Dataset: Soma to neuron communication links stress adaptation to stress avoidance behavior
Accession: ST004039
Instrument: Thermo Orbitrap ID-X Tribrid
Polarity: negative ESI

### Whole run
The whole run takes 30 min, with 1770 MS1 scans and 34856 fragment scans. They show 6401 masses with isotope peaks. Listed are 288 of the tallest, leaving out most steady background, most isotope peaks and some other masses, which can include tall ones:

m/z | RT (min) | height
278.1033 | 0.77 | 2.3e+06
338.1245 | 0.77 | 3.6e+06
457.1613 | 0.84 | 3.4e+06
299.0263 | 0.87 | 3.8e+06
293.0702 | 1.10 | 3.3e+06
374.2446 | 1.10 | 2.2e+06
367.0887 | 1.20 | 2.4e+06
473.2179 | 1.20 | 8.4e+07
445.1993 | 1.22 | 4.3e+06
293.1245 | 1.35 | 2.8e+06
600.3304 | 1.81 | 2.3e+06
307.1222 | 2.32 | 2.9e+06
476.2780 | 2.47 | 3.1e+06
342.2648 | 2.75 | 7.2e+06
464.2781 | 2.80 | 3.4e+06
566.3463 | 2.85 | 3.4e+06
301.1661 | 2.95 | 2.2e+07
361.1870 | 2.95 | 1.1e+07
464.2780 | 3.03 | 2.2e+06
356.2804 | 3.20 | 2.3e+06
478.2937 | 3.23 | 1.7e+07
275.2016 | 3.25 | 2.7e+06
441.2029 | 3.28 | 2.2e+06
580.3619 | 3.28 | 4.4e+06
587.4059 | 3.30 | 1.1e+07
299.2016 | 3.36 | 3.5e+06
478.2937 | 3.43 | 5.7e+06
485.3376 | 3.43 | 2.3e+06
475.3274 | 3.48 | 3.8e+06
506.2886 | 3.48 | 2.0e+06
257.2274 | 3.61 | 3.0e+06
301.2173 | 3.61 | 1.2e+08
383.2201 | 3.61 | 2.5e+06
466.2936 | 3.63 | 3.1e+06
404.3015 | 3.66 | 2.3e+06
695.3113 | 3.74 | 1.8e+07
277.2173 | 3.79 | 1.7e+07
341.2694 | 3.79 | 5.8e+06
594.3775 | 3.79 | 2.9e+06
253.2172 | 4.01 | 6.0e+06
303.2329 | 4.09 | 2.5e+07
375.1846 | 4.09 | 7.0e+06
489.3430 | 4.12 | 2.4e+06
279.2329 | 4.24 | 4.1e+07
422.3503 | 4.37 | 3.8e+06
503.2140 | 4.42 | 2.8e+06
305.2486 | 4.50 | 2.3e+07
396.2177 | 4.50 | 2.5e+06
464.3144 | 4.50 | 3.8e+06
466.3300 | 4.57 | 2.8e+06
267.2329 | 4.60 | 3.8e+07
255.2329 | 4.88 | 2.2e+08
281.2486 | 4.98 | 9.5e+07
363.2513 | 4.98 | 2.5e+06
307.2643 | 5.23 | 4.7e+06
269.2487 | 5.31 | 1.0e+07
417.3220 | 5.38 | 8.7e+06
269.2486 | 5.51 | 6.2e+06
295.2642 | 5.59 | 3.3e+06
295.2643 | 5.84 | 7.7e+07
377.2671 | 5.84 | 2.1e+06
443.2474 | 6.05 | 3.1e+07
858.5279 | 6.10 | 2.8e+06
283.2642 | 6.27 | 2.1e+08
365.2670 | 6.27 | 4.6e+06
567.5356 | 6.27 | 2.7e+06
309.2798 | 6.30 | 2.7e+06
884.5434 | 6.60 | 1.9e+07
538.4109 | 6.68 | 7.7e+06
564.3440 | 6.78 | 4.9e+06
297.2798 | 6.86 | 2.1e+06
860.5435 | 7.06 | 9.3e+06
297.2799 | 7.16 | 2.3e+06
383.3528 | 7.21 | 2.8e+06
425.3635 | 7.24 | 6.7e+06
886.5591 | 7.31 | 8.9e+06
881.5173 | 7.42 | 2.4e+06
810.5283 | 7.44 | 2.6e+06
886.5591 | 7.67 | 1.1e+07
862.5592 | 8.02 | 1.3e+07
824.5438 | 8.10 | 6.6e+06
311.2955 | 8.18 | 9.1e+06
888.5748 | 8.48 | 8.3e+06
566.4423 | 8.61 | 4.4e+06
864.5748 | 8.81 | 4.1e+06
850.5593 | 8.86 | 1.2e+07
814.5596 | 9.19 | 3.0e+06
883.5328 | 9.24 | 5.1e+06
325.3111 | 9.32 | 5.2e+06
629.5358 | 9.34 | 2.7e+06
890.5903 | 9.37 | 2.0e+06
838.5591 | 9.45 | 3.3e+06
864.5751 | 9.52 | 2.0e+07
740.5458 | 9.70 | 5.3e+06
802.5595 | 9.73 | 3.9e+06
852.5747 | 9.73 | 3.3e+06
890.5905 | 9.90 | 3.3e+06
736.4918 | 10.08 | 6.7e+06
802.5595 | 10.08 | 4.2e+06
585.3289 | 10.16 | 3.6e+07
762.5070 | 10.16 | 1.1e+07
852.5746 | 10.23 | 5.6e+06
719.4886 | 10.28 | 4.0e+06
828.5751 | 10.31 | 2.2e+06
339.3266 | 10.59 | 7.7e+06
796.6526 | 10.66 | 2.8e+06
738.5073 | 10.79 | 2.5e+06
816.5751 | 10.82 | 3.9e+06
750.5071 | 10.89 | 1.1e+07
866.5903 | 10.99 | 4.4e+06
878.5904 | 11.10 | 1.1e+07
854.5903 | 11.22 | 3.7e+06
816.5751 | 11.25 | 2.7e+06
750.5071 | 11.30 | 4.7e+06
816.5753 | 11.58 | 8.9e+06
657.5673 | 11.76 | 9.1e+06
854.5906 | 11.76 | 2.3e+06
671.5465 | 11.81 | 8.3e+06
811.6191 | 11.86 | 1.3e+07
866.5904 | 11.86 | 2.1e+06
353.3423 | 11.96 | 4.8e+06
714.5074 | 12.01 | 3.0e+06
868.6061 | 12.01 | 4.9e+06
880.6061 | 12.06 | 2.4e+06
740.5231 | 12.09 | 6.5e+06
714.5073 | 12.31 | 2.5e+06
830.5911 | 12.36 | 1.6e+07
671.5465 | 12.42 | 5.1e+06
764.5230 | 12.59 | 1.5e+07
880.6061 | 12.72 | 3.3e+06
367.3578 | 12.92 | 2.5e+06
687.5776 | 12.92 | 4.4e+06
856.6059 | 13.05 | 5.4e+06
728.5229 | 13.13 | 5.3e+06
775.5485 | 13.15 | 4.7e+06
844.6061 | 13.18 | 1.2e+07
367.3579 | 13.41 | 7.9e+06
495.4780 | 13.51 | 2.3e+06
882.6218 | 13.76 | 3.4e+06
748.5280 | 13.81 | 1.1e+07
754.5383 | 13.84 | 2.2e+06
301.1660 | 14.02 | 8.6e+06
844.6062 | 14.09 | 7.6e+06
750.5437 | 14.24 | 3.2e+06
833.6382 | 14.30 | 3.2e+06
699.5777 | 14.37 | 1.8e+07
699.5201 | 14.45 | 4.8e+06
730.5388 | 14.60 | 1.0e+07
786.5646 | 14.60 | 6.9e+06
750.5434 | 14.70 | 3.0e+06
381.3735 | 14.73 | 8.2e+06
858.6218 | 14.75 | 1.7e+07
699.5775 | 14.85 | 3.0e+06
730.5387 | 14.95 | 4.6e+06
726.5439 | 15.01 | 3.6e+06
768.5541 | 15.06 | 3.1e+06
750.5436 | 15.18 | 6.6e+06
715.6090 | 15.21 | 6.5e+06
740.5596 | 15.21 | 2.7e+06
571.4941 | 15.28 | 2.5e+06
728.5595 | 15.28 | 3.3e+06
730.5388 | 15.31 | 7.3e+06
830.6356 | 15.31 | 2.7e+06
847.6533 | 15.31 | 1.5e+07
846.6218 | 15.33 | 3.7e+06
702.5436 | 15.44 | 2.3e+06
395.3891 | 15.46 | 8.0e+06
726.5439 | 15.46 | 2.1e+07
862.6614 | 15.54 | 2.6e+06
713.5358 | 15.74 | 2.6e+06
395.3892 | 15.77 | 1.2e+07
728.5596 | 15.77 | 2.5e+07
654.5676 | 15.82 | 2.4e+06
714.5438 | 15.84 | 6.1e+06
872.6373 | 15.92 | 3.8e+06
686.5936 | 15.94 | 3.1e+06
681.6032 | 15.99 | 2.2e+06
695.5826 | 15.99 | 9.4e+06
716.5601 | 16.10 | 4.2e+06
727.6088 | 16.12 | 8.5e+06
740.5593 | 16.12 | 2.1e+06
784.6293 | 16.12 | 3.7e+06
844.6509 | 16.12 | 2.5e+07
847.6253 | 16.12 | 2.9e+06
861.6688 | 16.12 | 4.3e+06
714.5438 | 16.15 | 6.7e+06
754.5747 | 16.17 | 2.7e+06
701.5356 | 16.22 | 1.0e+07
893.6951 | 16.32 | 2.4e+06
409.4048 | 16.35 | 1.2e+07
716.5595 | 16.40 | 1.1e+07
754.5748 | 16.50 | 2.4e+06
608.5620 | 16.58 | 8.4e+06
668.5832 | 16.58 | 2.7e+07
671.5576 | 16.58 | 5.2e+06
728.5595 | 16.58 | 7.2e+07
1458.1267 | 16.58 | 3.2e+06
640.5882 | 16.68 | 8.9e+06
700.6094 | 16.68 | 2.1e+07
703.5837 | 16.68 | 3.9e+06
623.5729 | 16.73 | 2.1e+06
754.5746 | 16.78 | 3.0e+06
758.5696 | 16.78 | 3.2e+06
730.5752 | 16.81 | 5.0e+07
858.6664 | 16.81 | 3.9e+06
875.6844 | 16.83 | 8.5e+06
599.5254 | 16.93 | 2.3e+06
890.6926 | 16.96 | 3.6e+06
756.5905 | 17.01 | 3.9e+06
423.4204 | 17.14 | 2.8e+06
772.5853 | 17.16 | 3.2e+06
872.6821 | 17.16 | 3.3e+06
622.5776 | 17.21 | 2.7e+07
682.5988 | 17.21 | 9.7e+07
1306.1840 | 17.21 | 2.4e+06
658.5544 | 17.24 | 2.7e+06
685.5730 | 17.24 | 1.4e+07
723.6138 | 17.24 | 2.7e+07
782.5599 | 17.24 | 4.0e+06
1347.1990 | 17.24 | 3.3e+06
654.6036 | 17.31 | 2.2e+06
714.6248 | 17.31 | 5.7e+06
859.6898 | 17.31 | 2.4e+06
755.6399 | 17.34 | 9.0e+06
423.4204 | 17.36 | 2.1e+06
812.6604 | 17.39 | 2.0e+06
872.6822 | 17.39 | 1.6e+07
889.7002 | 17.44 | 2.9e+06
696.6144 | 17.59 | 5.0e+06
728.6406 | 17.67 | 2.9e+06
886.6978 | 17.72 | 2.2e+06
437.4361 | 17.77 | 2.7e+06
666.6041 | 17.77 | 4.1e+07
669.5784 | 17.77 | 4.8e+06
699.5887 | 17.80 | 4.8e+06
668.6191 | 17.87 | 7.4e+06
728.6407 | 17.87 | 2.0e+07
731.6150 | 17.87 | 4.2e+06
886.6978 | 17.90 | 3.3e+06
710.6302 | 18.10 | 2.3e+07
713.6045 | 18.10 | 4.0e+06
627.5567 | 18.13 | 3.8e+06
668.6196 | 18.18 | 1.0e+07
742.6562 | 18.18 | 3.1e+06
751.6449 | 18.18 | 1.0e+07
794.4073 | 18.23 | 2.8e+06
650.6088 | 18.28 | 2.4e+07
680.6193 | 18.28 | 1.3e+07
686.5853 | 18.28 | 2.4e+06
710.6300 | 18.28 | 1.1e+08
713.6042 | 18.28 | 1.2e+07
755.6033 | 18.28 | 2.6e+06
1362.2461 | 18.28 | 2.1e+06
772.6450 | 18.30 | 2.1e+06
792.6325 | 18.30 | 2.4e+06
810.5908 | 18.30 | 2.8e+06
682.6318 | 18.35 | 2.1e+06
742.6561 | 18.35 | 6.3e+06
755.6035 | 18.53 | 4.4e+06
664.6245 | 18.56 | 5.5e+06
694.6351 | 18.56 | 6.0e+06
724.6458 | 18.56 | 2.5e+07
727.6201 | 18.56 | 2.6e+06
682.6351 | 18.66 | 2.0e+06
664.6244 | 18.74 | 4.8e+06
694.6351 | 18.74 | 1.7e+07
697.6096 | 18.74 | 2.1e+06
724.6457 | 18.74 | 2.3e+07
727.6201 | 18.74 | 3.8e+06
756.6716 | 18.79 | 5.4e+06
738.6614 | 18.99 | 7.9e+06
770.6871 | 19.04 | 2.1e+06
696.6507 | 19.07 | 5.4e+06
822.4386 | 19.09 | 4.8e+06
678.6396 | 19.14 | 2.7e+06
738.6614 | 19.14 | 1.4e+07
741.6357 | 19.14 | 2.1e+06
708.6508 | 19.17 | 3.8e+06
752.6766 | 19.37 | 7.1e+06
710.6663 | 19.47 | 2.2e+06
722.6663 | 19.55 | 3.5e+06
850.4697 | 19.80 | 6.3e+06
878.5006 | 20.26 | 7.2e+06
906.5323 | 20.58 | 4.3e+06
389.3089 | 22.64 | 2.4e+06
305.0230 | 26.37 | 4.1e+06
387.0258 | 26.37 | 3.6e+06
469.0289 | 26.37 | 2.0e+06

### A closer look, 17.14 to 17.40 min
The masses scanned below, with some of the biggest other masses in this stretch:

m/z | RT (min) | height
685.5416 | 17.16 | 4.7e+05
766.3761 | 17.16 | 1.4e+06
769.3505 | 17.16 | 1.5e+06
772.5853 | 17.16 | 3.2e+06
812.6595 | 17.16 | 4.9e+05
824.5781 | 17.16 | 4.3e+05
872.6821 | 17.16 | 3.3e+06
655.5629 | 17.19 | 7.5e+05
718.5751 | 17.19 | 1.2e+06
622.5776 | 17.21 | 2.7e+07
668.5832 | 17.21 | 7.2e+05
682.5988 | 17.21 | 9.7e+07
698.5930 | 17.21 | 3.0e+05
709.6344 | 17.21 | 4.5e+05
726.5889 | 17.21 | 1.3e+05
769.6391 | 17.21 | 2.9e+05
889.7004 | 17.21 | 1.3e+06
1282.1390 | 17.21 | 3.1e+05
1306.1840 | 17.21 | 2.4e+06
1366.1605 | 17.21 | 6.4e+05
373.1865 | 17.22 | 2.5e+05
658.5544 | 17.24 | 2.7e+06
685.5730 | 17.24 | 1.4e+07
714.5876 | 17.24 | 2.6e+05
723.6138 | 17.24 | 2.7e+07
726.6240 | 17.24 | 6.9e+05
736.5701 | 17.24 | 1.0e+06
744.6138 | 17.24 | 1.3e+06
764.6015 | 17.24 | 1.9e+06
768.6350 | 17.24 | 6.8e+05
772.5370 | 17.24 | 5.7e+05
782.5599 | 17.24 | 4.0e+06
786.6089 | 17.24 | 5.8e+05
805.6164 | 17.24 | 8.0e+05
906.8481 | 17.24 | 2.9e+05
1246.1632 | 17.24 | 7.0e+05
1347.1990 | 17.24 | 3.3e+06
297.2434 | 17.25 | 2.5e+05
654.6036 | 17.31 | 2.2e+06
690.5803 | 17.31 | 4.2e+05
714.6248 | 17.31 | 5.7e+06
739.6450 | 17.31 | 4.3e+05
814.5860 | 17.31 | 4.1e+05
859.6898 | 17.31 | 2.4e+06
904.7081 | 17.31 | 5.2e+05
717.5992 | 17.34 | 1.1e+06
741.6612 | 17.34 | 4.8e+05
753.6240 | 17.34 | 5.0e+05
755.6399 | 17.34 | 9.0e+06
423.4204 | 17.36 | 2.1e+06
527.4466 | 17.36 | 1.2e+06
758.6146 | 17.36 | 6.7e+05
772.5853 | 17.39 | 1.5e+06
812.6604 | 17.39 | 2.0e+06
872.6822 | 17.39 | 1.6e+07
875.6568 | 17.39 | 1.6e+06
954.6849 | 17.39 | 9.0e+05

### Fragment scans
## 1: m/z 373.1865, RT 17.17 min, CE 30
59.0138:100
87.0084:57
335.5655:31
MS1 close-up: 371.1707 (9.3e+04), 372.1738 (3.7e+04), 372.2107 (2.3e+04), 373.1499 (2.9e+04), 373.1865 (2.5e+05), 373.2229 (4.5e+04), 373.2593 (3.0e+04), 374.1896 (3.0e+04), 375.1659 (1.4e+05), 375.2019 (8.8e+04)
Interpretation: Composition C18H29O8-; not identified further. Estimated probability 0.99.
Peak assignments: 59.0138 C2H3O2-; 87.0084 C3H3O3-

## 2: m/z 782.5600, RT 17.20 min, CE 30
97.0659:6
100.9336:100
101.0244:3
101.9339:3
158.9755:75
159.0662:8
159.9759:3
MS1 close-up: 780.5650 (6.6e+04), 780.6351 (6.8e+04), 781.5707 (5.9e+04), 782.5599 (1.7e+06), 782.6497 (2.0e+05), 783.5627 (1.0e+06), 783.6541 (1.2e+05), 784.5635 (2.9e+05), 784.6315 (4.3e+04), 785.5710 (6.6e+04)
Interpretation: No confident formula. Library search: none.

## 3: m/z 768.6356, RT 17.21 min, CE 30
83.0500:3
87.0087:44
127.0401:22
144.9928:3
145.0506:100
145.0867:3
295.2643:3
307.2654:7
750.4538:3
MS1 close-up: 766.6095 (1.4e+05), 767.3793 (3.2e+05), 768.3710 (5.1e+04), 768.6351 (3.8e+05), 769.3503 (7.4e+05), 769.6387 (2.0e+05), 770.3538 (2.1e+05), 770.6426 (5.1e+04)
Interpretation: No confident formula. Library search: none. The spectrum may be mixed.

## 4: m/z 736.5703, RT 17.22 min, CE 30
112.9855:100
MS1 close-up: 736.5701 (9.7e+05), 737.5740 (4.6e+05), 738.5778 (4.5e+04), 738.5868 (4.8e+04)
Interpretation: Best ion formula, uncertain: C41H79NNaO8-. This ion alone may not settle the call. Estimated probability 0.86.
Peak assignments: 112.9855 C2H2NaO4-

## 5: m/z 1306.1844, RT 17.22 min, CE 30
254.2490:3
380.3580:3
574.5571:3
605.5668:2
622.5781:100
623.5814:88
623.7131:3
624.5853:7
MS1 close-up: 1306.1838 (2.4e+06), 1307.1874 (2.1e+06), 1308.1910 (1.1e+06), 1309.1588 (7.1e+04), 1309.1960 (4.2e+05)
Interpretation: Best ion formula, uncertain: C80H157N2O10-. Much of the strong signal is not assigned to this ion.

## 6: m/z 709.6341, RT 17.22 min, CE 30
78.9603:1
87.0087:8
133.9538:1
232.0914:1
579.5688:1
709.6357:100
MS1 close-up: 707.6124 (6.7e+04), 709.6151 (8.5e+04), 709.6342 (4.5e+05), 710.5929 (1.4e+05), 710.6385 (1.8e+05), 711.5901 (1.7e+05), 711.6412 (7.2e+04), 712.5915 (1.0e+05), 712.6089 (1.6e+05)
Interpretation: Candidate ion formulas, none certain: C44H85O6-, score 0.36. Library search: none.

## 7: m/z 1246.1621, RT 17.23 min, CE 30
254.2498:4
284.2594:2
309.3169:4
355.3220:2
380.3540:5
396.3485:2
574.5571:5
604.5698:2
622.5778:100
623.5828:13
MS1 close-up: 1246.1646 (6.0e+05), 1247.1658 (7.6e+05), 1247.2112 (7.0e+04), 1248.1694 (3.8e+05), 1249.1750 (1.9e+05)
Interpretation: Appears at about the same time as scan 5, and together they fit one molecule, C78H154N2O8, as [M+CH3COO]- there and [M-H]- here. The ion is then C78H153N2O8-.

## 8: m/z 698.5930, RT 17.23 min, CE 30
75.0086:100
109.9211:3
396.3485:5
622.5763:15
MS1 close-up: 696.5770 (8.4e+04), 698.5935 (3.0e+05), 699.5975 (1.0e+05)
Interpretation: Best ion formula, uncertain: C41H80NO7-. Estimated probability 0.52.
Peak assignments: 75.0086 C2H3O3-; 396.3485 C24H46NO3-; 622.5763 C39H76NO4- loss of C2H4O3

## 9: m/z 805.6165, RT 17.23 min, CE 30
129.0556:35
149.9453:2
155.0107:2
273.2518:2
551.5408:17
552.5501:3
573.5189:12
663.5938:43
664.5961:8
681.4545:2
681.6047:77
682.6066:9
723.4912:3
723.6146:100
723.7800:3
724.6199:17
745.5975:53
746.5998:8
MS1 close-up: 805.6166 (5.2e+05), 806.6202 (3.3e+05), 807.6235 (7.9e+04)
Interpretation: Losses from the precursor: C2H4O2 to 745.5975. No confident formula. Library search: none.

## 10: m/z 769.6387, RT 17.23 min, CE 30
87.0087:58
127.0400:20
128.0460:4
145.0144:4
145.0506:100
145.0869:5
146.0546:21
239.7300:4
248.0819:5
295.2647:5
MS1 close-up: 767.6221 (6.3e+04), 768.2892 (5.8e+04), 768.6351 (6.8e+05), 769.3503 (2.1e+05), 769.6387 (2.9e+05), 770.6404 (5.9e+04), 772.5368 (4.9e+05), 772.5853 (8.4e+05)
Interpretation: No confident formula. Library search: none.

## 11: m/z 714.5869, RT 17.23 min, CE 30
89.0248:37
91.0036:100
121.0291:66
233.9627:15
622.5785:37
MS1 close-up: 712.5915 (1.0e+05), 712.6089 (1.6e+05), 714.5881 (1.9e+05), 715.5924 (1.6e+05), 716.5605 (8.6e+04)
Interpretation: Best ion formula, uncertain: C41H80NO8-. This ion alone may not settle the call. Estimated probability 0.51.
Peak assignments: 89.0248 C3H5O3-; 91.0036 C2H3O4-; 121.0291 C7H5O2-; 622.5785 C39H76NO4- loss of C2H4O4

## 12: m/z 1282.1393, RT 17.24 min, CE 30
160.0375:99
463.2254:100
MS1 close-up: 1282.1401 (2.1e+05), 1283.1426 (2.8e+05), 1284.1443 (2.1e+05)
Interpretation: Elutes with scan 5, and the two masses fit one molecule, C78H154N2O8, as [M+CH3COO]- there and [M+Cl]- here. The ion is then C78H154ClN2O8-.
Peak assignments: 463.2254 C26H36ClO5-

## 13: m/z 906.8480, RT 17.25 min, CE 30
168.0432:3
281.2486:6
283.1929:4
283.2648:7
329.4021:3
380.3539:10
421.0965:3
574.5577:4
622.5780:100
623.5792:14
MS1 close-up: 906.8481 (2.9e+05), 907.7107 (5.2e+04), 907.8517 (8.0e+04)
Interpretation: Best ion formula, uncertain: C57H112NO6-. A better scan would help confirm this. Estimated probability 0.88.
Peak assignments: 281.2486 C18H33O2-; 283.2648 C18H35O2-; 380.3539 C24H46NO2-; 622.5780 C39H76NO4-

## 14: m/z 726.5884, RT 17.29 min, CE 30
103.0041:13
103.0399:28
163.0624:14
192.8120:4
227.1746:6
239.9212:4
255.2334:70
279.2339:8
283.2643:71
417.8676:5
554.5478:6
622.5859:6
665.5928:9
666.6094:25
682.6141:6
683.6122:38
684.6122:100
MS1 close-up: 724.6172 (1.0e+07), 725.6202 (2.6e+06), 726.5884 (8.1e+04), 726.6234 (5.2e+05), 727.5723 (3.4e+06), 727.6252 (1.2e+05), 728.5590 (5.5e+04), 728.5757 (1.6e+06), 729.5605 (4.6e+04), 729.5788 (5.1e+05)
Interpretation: No confident formula. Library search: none. The spectrum may be mixed.

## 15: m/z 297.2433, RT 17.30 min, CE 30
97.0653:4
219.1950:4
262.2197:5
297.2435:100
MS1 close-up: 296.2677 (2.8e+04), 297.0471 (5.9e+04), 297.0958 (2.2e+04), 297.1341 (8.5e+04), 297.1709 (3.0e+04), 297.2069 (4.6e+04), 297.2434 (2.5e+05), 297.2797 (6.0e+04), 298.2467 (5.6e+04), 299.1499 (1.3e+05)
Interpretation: Best ion formula, uncertain: C18H33O3-. The spectrum may be mixed.

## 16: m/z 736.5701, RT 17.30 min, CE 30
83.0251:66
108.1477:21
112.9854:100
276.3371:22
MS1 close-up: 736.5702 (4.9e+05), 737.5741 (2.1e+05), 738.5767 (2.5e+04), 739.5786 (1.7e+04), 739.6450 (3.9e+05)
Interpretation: Appears at about the same time as scan 11, and together they fit one molecule, C40H79NO6, as [M+HCOO]- there and [M-H+HCOONa]- here. That would make the ion C41H79NNaO8-.

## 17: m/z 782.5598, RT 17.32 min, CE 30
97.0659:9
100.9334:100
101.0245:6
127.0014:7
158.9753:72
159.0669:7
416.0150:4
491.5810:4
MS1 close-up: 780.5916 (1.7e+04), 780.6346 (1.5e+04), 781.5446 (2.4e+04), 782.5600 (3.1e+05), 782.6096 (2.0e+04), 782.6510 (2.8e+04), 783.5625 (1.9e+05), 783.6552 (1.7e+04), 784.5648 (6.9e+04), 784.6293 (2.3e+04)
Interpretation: No confident formula. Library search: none.

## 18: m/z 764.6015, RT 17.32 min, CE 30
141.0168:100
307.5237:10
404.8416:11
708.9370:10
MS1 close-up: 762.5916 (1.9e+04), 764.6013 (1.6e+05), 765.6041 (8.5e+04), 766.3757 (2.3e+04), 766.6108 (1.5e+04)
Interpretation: Best ion formula, uncertain: C43H83NNaO8-. This ion alone may not settle the call. Estimated probability 0.58.
Peak assignments: 141.0168 C4H6NaO4-

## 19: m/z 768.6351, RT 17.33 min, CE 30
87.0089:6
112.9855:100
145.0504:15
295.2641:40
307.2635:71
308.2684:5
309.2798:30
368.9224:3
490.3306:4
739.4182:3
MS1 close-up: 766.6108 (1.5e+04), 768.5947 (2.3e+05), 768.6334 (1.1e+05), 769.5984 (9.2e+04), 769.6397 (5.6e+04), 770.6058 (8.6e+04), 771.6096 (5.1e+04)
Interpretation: No confident formula. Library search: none. The spectrum may be mixed.

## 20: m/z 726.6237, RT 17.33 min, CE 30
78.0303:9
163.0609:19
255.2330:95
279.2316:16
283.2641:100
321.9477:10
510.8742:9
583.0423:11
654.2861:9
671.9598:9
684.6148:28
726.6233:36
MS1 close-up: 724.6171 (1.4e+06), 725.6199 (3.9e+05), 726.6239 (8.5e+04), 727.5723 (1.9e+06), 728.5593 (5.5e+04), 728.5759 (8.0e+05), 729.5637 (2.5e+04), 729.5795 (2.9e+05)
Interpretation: Losses from the precursor: C2H2O to 684.6148. Candidate ion formulas, none certain: C43H84NO7-, score 0.82. Assuming C43H84NO7-: peaks explained: 684.6148 C41H82NO6-, 283.2641 C18H35O2-, 255.2330 C16H31O2-, 163.0609 C6H11O5-. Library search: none.

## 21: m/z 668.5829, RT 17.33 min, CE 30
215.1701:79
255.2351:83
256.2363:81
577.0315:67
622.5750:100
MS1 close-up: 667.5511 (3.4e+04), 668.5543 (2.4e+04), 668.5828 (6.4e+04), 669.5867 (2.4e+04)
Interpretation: Elutes with scan 11, and together they fit one molecule, C40H79NO6, as [M+HCOO]- there and [M-H]- here. The ion is then C40H78NO6-.

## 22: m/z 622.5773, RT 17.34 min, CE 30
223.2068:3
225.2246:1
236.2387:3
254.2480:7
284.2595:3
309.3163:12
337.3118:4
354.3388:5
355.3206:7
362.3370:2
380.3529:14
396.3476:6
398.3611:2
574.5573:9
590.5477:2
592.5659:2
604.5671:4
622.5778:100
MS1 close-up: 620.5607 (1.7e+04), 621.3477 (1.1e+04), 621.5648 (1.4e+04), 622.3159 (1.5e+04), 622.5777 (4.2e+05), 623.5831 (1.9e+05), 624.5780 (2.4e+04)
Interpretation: Composition C39H76NO4-; not identified further. Estimated probability 1.00.
Peak assignments: 223.2068 C15H27O-; 236.2387 C16H30N-; 254.2480 C16H32NO-; 284.2595 C17H34NO2-; 309.3163 C21H41O-; 337.3118 C22H41O2-; 354.3388 C22H44NO2-; 380.3529 C24H46NO2-; 396.3476 C24H46NO3-; 574.5573 C38H72NO2- loss of CH4O2; 592.5659 C38H74NO3- loss of CH2O; 604.5671 C39H74NO3- loss of H2O; 622.5778 C39H76NO4- (precursor)

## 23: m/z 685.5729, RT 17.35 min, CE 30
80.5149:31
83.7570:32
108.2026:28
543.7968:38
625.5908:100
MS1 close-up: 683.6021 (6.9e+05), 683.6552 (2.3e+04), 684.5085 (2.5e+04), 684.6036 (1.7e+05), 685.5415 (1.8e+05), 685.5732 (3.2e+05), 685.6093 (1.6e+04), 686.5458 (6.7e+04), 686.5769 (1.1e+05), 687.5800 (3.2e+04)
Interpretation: Comes out with scan 22, and together they fit one molecule, C39H77NO4, as [M-H]- there and [M+NO3]- here. Without that clue: Likely inorganic or metal-containing ion. A better scan would help confirm this. Estimated probability 0.78.

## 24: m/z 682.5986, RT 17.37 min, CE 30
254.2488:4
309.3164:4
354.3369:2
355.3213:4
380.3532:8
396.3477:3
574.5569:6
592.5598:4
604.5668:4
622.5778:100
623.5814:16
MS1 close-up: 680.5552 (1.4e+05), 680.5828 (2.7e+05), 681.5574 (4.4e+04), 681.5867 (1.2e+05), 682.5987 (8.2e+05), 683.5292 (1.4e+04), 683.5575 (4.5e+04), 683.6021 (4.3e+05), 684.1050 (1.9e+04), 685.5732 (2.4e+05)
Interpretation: Composition C41H80NO6-; not identified further. Estimated probability 1.00.
Peak assignments: 309.3164 C21H41O-; 380.3532 C24H46NO2-; 574.5569 C38H72NO2-; 622.5778 C39H76NO4- loss of C2H4O2

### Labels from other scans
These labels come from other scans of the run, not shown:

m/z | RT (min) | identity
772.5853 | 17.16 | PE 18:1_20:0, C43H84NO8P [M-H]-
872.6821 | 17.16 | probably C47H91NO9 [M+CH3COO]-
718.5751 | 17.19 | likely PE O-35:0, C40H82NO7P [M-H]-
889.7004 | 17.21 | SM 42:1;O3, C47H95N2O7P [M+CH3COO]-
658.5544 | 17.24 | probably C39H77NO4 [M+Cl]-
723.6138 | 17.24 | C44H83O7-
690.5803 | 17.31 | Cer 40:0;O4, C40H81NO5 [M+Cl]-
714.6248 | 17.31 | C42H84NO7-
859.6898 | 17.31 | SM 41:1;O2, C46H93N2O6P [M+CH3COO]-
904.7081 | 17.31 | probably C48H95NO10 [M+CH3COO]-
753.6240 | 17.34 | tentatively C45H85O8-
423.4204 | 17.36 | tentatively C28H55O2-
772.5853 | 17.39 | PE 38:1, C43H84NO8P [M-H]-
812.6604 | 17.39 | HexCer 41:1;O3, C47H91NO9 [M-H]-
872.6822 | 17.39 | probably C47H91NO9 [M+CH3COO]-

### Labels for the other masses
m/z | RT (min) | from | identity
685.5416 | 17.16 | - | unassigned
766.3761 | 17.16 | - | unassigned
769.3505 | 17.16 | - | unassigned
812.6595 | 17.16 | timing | probably [M-H]- of the molecule that gives 872.6821 (C47H91NO9)
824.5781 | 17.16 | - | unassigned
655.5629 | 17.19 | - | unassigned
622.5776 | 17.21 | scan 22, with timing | probably [M-H]- of the molecule that gives 658.5544 (C39H77NO4)
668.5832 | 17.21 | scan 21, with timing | probably [M+HCOO]- of the molecule that gives 658.5544 (C39H77NO4)
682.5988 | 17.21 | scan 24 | C41H80NO6-
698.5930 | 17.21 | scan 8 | tentatively C41H80NO7-
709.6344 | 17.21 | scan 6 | unassigned
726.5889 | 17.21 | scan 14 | unassigned
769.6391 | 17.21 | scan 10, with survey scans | probably an isotope peak of 768.6350
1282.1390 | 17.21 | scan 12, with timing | probably [M+Cl]- of the molecule that gives 1306.1840 (tentatively C78H154N2O8)
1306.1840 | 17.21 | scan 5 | tentatively C80H157N2O10- (the spectrum may be mixed), which with 1282.1390 fits [M+CH3COO]- of C78H154N2O8
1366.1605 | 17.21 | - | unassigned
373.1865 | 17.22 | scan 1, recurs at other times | C18H29O8- (perhaps background, or a peak's tail)
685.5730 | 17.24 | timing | probably [M+NO3]- of the molecule that gives 658.5544 (C39H77NO4)
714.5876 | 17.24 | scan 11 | tentatively C41H80NO8-
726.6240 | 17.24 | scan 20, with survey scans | probably an isotope peak of 723.6138
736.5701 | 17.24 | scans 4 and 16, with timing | tentatively C41H79NNaO8-, though it may just be [M+CF3COO]- of the molecule that gives 658.5544 (C39H77NO4)
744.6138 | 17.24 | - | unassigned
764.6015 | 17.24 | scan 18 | tentatively C43H83NNaO8-
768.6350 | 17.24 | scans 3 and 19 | unassigned
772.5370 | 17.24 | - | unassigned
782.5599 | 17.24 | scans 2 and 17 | unassigned
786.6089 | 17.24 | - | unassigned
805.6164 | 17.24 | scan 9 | unassigned
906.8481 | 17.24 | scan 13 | tentatively C57H112NO6-
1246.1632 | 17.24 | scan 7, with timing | probably [2M-H]- of the molecule that gives 658.5544 (C39H77NO4)
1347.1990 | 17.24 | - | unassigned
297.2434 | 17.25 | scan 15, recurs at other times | tentatively C18H33O3- (the spectrum may be mixed) (perhaps background, or a peak's tail)
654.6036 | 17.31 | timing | probably [M-H]- of the molecule that gives 690.5803 (Cer 40:0;O4)
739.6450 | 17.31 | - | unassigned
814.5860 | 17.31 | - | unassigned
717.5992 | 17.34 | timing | probably [M+NO3]- of the molecule that gives 690.5803 (Cer 40:0;O4)
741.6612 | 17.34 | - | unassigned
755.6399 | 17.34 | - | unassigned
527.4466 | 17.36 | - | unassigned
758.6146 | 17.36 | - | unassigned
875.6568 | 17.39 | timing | probably [M+NO3]- of the molecule that gives 812.6604 (HexCer 41:1;O3)
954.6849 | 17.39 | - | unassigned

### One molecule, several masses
- At 17.16 min, 2 masses probably come from one molecule, C47H91NO9: 872.6821 [M+CH3COO]- and 812.6595 [M-H]-.
- At 17.21 min, 2 masses probably come from one molecule, C78H154N2O8: 1306.1840 [M+CH3COO]- and 1282.1390 [M+Cl]-.
- At 17.24 min, 5 masses probably come from one molecule, C39H77NO4: 658.5544 [M+Cl]-, 622.5776 [M-H]-, 668.5832 [M+HCOO]-, 685.5730 [M+NO3]- and 1246.1632 [2M-H]-.
- At 17.31 min, 3 masses probably come from one molecule, Cer 40:0;O4 (C40H81NO5): 690.5803 [M+Cl]-, 654.6036 [M-H]- and 717.5992 [M+NO3]-.
- At 17.39 min, 2 masses probably come from one molecule, HexCer 41:1;O3 (C47H91NO9): 812.6604 [M-H]- and 875.6568 [M+NO3]-.